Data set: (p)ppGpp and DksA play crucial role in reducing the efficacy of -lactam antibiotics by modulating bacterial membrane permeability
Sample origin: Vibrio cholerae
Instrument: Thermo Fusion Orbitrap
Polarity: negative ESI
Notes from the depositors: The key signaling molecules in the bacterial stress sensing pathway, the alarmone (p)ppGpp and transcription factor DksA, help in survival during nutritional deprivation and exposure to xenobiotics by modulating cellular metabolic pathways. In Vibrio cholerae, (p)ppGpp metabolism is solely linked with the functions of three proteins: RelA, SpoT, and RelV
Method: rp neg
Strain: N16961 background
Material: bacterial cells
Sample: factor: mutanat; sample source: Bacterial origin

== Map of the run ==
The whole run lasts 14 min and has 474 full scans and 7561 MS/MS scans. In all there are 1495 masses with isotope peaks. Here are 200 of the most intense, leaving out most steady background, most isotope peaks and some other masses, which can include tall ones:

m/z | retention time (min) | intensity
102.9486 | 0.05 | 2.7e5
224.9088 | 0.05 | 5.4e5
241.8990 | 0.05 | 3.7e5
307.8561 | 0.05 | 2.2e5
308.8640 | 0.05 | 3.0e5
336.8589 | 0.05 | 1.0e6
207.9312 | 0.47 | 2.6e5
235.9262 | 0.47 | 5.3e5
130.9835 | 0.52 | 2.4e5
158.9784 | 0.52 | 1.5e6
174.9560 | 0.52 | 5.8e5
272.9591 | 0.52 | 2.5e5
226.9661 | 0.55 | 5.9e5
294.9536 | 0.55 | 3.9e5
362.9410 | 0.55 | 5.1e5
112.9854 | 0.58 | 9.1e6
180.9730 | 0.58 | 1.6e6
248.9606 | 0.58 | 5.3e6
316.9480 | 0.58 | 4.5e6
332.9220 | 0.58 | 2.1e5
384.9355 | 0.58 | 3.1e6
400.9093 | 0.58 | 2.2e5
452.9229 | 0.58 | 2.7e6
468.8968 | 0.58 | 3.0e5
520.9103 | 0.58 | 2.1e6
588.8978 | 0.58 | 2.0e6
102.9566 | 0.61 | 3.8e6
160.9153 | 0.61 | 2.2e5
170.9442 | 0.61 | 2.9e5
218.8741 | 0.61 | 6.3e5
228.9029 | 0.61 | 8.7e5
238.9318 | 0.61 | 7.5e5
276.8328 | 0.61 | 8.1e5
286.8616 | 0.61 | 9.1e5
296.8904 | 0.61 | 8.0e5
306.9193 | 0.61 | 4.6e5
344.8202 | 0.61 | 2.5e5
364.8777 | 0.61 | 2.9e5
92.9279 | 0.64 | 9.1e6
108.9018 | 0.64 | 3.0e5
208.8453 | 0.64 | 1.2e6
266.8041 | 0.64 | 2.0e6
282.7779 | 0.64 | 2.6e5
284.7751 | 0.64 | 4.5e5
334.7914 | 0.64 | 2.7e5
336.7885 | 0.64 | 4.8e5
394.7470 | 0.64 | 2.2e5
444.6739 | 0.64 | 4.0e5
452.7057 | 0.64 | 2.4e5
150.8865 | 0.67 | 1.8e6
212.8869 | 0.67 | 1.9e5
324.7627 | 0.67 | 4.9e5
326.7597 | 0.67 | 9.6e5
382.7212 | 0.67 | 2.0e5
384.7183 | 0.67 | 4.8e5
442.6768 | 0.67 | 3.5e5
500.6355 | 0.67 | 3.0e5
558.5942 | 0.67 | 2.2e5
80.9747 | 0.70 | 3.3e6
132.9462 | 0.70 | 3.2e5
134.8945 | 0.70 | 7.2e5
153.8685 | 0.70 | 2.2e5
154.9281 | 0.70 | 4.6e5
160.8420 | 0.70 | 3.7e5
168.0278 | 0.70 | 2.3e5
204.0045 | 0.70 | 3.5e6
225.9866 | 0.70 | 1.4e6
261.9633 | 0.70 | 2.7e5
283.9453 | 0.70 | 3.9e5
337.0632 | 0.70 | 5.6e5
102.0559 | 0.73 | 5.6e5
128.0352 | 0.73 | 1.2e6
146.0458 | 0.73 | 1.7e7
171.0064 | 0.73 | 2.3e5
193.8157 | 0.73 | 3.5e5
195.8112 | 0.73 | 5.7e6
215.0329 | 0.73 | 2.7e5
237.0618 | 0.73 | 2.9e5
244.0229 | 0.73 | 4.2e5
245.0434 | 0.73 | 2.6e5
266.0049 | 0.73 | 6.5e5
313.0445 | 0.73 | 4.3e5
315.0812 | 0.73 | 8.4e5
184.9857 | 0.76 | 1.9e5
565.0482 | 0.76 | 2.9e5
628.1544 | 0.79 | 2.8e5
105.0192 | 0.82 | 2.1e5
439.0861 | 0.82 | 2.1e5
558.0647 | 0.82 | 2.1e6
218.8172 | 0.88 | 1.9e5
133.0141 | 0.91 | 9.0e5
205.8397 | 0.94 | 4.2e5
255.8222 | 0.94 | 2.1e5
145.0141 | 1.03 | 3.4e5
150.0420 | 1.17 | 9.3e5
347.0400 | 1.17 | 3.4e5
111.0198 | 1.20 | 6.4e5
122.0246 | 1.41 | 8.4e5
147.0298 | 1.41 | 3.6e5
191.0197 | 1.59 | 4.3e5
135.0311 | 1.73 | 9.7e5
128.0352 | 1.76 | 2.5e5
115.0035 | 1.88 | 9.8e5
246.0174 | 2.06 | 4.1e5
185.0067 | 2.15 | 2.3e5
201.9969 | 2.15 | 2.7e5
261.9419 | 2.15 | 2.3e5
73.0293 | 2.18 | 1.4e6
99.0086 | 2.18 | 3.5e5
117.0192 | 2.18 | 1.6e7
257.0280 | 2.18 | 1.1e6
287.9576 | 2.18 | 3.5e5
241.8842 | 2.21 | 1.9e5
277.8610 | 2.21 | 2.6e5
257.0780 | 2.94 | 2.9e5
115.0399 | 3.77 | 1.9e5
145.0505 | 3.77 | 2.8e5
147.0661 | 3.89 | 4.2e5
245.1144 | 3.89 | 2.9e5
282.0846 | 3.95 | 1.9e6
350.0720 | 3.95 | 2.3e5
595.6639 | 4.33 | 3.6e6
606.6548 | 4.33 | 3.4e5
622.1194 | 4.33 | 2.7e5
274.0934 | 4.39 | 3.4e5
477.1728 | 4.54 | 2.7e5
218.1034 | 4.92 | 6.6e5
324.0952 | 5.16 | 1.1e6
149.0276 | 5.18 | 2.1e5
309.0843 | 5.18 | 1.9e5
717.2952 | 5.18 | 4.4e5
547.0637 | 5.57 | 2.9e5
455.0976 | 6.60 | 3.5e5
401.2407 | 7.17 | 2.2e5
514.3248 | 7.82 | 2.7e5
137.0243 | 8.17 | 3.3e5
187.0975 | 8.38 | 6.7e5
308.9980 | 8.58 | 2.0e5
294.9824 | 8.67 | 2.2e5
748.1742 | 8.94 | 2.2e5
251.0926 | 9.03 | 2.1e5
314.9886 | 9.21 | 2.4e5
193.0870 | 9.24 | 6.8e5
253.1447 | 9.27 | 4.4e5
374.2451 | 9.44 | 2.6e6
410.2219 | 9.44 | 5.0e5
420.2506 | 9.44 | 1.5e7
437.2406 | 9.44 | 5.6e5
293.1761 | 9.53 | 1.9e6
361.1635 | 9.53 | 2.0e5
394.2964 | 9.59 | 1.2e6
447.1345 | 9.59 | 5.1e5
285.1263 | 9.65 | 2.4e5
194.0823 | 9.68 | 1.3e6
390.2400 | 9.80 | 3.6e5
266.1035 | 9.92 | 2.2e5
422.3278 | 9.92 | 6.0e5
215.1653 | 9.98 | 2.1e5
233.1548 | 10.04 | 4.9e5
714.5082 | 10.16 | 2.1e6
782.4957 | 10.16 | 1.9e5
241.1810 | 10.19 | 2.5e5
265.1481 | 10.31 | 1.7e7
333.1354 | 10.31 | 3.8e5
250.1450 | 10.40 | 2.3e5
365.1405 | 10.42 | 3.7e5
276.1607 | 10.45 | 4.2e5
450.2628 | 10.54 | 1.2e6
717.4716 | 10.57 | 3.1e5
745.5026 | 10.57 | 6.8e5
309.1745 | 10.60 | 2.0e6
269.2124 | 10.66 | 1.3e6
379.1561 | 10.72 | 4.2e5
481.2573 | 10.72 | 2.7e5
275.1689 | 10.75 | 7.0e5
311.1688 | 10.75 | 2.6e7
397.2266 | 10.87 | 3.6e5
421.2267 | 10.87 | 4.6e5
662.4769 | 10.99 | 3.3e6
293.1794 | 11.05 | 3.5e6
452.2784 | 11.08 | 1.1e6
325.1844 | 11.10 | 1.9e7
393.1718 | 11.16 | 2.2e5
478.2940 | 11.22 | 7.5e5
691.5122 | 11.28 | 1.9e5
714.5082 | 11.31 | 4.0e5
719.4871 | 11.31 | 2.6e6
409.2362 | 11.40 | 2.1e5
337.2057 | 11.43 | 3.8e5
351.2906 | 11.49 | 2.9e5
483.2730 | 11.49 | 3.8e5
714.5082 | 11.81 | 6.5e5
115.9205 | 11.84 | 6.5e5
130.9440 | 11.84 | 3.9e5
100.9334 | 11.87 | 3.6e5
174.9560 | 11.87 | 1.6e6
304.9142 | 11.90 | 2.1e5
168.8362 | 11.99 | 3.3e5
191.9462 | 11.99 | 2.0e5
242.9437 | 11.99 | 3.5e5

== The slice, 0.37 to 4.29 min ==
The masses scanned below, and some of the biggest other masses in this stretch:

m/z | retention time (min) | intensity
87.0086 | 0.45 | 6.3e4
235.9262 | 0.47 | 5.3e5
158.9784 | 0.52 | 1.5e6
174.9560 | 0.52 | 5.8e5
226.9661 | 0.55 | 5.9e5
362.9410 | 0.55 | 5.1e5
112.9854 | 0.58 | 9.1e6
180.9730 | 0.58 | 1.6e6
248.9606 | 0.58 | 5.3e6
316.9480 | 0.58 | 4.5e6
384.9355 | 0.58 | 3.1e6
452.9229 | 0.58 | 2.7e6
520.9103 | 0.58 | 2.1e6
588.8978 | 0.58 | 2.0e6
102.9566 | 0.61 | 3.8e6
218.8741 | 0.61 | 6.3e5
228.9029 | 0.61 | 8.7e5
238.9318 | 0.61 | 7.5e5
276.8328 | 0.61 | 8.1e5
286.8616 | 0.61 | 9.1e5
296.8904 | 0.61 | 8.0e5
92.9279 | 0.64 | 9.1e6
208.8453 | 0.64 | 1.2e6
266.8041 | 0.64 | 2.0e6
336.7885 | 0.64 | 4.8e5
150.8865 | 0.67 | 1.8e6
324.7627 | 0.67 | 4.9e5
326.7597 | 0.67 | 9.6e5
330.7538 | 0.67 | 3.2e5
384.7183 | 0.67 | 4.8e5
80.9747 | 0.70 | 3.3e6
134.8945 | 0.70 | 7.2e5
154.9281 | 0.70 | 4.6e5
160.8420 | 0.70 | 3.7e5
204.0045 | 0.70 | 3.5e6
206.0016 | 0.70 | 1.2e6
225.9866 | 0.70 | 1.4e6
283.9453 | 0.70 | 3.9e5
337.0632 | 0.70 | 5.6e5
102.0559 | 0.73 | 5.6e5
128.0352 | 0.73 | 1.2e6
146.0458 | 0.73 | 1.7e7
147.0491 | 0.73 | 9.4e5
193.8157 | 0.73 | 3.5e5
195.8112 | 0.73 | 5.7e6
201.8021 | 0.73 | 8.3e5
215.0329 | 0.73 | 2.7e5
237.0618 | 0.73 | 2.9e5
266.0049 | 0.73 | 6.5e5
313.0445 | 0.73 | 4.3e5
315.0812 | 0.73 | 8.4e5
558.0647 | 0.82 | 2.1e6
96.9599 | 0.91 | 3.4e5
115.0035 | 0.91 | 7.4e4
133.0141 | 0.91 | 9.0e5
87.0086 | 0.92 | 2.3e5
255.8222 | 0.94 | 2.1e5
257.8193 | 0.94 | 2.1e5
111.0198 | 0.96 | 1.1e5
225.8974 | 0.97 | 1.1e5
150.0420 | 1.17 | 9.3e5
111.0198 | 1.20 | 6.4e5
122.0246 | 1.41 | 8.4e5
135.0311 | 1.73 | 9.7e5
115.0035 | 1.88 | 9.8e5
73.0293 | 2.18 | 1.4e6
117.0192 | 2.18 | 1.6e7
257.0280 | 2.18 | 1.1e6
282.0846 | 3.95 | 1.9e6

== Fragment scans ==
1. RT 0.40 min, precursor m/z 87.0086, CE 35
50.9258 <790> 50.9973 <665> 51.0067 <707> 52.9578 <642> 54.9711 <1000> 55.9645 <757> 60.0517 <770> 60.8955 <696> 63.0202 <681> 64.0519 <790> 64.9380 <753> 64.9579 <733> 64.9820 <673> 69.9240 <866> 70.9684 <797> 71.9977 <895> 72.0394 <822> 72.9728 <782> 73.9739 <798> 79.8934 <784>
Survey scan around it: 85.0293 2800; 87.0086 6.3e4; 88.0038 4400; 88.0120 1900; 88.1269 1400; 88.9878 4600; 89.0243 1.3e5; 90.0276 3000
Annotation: Reads as inorganic or metal-containing ion.

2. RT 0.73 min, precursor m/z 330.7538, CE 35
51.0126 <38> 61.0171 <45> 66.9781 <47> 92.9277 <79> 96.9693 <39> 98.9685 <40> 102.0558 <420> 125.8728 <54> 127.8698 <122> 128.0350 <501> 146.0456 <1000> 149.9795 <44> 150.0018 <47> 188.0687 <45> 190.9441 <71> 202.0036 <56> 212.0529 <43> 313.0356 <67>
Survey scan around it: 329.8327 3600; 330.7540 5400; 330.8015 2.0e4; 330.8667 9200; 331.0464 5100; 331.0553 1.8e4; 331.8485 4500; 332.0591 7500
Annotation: Reads as inorganic or metal-containing ion. A better scan would help confirm this. The spectrum may be mixed.

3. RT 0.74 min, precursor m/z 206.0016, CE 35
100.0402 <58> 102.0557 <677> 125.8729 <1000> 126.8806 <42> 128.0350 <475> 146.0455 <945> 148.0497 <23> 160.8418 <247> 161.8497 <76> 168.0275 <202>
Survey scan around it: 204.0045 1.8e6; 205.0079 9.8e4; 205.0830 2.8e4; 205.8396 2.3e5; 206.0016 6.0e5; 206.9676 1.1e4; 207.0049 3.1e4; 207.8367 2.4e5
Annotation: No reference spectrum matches. Formula: undetermined.

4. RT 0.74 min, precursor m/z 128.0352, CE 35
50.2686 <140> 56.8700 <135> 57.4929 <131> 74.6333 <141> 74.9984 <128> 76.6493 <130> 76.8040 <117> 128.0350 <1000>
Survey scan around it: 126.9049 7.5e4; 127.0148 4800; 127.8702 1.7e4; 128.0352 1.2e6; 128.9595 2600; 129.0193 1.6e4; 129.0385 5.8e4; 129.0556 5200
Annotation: The ion is C5H6NO3-. Another ion of the same compound would help confirm this.

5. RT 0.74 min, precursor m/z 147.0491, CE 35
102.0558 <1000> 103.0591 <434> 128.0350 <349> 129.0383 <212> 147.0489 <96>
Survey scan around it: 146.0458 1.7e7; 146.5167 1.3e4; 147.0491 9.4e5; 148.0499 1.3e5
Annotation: Likely glutamic acid, NC(CCC(=O)O)C(=O)O (C5H9NO4, [M-H]-). Class: Carboxylic acids and derivatives. What was isolated is the M+1 isotope of that ion.

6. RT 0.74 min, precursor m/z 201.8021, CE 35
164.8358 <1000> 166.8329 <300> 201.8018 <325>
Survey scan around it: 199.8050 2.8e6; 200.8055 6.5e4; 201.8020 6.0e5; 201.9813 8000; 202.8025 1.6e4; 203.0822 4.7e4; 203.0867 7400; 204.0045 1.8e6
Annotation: Reads as inorganic or metal-containing ion. A better scan would help confirm this.

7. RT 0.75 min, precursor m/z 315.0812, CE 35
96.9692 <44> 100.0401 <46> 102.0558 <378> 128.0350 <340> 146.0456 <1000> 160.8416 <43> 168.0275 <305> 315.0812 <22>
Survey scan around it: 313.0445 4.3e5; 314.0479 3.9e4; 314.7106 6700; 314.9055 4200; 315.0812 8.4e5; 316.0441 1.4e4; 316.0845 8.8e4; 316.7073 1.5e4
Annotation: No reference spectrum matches. Formula: undetermined.

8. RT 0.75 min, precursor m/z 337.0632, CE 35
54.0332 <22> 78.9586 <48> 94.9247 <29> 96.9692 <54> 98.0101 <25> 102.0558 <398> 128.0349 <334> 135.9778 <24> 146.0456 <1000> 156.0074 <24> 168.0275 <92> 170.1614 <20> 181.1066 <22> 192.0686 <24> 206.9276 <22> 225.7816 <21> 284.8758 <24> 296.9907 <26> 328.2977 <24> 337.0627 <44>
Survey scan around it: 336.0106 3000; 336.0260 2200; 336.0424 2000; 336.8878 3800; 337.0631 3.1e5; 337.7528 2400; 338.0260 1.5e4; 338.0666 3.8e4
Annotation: Reads as inorganic or metal-containing ion. A better scan would help confirm this.

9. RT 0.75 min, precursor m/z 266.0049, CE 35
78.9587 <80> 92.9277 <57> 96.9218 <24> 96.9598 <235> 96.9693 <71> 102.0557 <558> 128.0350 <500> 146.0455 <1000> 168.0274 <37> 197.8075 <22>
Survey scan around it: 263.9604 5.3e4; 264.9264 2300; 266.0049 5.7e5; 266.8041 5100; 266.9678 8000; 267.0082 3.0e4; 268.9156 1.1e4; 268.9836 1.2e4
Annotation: Best ion formula, uncertain: C5H10NNaO8P-. Another ion of the same compound would help confirm this.
Assigned peaks:
  146.0455 = C5H8NO4-
  128.0350 = C5H6NO3-
  102.0557 = C4H8NO2-
  96.9693 = H2O4P-
  78.9587 = O3P-

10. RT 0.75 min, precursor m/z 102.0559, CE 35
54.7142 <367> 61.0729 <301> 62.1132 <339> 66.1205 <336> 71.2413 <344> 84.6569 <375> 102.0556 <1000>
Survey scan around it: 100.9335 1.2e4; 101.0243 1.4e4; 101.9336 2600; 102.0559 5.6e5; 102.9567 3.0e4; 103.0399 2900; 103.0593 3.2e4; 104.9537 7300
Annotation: Appears at about the same time as scan 9, whose fragments include this mass, so it may be a piece formed before the scan. Going by this scan only: The ion is C4H8NO2-. Possibly formed in the source. Much of the strong signal is not assigned to this ion.

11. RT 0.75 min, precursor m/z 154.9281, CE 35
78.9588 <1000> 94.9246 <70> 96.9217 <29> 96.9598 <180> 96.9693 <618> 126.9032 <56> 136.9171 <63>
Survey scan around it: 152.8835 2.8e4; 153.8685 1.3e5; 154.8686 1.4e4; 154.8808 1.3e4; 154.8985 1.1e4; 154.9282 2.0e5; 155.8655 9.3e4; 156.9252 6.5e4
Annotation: Reads as inorganic or metal-containing ion.

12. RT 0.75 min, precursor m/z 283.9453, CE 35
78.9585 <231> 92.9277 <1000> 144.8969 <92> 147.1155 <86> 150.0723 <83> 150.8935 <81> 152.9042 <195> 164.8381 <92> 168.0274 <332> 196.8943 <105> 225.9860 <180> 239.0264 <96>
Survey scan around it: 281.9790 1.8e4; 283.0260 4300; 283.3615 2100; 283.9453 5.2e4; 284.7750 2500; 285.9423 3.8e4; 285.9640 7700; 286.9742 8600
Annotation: Reads as inorganic or metal-containing ion.

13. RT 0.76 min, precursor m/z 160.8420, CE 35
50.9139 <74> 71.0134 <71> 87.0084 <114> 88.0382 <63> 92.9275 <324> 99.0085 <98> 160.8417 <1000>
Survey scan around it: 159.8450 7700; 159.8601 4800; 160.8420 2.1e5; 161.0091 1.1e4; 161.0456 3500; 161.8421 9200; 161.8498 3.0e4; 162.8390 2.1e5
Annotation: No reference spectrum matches. Formula: undetermined.

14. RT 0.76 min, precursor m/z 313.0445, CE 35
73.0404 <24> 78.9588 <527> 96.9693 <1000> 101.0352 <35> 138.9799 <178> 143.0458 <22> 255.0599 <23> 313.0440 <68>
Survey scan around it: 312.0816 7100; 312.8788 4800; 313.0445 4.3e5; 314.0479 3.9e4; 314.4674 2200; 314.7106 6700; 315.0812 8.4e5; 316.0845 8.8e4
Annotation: [M-H]- of C8H15N2O9P; best candidate, uncertain: Phosphoribosyl-N-formylglycineamide, O=CNCC(=O)NC1OC(COP(=O)(O)O)C(O)C1O.
Ranked candidates for C8H15N2O9P [M-H]-:
  0.67 Phosphoribosyl-N-formylglycineamide, O=CNCC(=O)NC1OC(COP(=O)(O)O)C(O)C1O
  0.03 O=CNCC(=O)NC1OCC(O)C(O)C1OP(=O)(O)O
  0.30 other
Assigned peaks:
  313.0440 = C8H14N2O9P- (precursor)
  138.9799 = C2H4O5P-
  96.9693 = H2O4P-
  78.9588 = O3P-

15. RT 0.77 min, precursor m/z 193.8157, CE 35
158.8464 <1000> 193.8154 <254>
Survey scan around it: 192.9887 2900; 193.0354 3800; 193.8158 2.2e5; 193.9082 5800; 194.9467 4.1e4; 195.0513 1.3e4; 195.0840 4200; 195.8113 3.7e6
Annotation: Reads as inorganic or metal-containing ion.

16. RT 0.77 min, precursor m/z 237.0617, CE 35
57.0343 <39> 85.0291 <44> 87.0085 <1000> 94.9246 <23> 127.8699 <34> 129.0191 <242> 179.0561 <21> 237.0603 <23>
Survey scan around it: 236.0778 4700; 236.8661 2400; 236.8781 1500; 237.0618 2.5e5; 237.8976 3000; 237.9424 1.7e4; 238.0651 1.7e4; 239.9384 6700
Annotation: [M-H]- of C8H14O8; best candidate, uncertain: O=C(O)C(=O)CC(O)C(O)C(O)C(O)CO.
Ranked candidates for C8H14O8 [M-H]-:
  0.52 O=C(O)C(=O)CC(O)C(O)C(O)C(O)CO
  0.26 3-Deoxy-manno-oct-2-ulosonic acid, O=C(O)C1(O)CC(O)C(O)C(C(O)CO)O1
  0.22 other
Assigned peaks:
  237.0603 = C8H13O8- (precursor)
  129.0191 = C5H5O4-
  87.0085 = C3H3O3-
  85.0291 = C4H5O2-

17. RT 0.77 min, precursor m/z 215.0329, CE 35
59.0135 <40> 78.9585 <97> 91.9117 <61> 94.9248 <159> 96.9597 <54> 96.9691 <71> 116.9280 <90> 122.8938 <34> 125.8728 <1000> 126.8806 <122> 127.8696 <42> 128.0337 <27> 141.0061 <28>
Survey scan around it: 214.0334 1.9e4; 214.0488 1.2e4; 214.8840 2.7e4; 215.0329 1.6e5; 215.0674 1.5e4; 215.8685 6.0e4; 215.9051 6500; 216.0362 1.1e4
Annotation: Reads as inorganic or metal-containing ion.

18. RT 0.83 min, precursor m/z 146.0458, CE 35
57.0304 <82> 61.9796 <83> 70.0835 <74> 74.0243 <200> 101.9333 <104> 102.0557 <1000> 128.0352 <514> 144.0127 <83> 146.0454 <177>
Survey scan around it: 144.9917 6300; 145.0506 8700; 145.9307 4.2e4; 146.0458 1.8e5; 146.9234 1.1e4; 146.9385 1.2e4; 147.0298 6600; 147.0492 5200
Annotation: Best structure, with high confidence: glutamic acid, NC(CCC(=O)O)C(=O)O (C5H9NO4, [M-H]-).
Ranked candidates for C5H9NO4 [M-H]-:
  0.92 glutamic acid, NC(CCC(=O)O)C(=O)O
  0.08 other
Assigned peaks:
  146.0454 = C5H8NO4- (precursor)
  128.0352 = C5H6NO3- loss of H2O
  102.0557 = C4H8NO2- loss of CO2
  74.0243 = C2H4NO2- glycinate

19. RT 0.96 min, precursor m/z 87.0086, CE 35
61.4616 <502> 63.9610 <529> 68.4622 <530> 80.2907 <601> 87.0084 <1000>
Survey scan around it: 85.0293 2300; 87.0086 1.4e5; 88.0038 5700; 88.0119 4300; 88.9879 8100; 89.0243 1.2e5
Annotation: Best ion formula, uncertain: C3H3O3-. Another ion of the same compound would help confirm this. Much of the strong signal is not assigned to this ion.

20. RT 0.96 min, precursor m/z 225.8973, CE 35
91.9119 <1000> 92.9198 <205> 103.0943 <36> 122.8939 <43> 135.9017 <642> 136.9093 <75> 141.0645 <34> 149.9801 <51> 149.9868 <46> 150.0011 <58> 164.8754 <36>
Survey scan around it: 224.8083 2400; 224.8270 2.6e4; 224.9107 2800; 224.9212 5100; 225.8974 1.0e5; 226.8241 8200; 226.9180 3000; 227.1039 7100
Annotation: Reads as inorganic or metal-containing ion.

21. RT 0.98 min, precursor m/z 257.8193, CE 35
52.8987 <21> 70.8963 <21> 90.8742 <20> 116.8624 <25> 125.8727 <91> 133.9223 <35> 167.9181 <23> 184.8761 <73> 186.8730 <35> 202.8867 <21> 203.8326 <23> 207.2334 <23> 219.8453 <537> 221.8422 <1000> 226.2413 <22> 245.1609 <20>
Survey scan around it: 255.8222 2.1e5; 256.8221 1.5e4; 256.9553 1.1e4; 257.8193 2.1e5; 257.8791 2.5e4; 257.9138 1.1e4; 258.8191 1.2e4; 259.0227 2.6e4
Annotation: Reads as inorganic or metal-containing ion.

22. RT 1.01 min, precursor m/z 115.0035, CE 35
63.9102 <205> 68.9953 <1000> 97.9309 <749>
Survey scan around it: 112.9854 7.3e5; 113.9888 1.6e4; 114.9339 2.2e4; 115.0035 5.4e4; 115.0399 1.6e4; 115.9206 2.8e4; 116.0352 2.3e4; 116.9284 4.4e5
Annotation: The ion is C4H3O4-. A better scan would help confirm this.

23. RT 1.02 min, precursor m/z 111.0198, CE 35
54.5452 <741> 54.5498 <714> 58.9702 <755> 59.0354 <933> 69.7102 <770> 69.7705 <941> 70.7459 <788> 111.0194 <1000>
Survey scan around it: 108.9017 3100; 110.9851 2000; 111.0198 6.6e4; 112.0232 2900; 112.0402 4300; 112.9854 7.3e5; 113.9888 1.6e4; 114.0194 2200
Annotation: Best ion formula, uncertain: C4H3N2O2-. A better scan would help confirm this. Much of the strong signal is not assigned to this ion.

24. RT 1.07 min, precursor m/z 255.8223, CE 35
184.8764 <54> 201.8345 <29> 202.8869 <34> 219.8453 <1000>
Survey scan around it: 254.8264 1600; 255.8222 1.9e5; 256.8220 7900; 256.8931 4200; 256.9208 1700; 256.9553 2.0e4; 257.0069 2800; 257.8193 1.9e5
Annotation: Reads as inorganic or metal-containing ion.

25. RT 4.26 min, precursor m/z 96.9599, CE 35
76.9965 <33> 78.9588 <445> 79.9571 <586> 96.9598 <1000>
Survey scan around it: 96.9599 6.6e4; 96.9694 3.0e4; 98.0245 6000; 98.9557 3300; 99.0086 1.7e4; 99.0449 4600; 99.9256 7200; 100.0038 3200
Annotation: Reads as inorganic or metal-containing ion. A better scan would help confirm this.

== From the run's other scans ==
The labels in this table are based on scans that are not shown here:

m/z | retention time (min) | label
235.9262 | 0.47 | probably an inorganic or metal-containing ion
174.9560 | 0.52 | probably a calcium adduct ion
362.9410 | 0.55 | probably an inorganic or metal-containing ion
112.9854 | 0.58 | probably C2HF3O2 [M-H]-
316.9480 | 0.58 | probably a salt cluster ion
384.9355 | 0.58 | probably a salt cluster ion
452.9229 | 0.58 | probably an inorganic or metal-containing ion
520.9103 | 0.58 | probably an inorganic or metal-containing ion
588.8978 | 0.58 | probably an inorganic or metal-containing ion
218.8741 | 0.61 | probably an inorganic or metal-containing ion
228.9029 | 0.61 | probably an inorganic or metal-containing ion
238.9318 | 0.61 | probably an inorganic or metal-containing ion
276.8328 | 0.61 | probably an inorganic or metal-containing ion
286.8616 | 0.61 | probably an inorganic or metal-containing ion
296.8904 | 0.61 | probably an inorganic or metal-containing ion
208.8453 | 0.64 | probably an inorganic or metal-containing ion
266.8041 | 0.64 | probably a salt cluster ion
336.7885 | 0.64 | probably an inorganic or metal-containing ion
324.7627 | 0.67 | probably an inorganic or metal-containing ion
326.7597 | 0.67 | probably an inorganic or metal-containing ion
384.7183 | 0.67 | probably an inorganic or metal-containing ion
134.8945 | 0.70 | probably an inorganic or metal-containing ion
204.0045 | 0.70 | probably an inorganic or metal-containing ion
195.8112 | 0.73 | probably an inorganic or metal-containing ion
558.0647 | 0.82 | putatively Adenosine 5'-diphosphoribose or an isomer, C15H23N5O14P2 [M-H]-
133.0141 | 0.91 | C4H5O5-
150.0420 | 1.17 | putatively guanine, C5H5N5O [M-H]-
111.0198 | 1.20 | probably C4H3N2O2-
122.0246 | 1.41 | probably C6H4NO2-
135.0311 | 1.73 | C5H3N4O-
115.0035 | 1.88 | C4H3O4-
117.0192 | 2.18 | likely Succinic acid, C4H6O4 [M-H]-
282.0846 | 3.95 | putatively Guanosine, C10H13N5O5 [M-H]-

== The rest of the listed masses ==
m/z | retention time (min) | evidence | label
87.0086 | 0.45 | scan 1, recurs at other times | probably an inorganic or metal-containing ion (perhaps background, or a peak's tail)
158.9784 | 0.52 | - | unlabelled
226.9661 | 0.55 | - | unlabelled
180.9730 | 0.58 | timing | probably [M-H+HCOONa]- of the molecule that gives 112.9854 (C2HF3O2)
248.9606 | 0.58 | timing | probably [2M+Na-2H]- of the molecule that gives 112.9854 (C2HF3O2)
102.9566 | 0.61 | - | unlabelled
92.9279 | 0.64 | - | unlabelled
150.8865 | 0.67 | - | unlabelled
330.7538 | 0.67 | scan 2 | probably an inorganic or metal-containing ion
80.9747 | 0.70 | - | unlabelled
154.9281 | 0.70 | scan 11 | probably an inorganic or metal-containing ion
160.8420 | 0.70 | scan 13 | unlabelled
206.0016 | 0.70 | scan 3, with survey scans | probably an isotope peak of 204.0045
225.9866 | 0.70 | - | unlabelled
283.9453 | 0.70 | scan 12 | probably an inorganic or metal-containing ion
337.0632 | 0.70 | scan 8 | probably an inorganic or metal-containing ion
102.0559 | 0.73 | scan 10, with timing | C4H8NO2-, probably an in-source fragment of the molecule that gives 146.0458 (glutamic acid)
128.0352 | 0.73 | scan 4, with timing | C5H6NO3-, probably an in-source fragment of the molecule that gives 146.0458 (glutamic acid)
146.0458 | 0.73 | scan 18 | glutamic acid, C5H9NO4 [M-H]-
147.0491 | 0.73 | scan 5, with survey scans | probably an isotope peak of 146.0458
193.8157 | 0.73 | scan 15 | probably an inorganic or metal-containing ion
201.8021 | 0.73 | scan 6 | probably an inorganic or metal-containing ion
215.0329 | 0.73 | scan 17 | probably an inorganic or metal-containing ion
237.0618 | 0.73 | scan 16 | tentatively O=C(O)C(=O)CC(O)C(O)C(O)C(O)CO, C8H14O8 [M-H]-
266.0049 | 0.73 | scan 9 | tentatively C5H10NNaO8P-
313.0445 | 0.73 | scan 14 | tentatively Phosphoribosyl-N-formylglycineamide, C8H15N2O9P [M-H]-
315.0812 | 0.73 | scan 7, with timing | probably [2M+Na-2H]- of the molecule that gives 146.0458 (glutamic acid)
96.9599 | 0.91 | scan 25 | probably an inorganic or metal-containing ion
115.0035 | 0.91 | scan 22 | probably C4H3O4-
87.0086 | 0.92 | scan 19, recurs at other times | tentatively C3H3O3- (the spectrum may be mixed) (perhaps background, or a peak's tail)
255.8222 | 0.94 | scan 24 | probably an inorganic or metal-containing ion
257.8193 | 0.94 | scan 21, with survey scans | probably an isotope peak of 255.8222
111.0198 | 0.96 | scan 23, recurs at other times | tentatively C4H3N2O2- (the spectrum may be mixed) (perhaps background, or a peak's tail)
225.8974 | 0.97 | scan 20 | probably an inorganic or metal-containing ion
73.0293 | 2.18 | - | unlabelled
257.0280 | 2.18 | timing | probably [2M+Na-2H]- of the molecule that gives 117.0192 (likely Succinic acid)

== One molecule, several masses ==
- At 0.58 min, 3 masses probably come from one molecule, C2HF3O2: 112.9854 [M-H]-, 180.9730 [M-H+HCOONa]- and 248.9606 [2M+Na-2H]-.
- At 0.73 min, 4 masses probably come from one molecule, glutamic acid (C5H9NO4): 146.0458 [M-H]-, 315.0812 [2M+Na-2H]-, 102.0559 fragment and 128.0352 fragment.
- At 2.18 min, 2 masses probably come from one molecule, likely Succinic acid (C4H6O4): 117.0192 [M-H]- and 257.0280 [2M+Na-2H]-.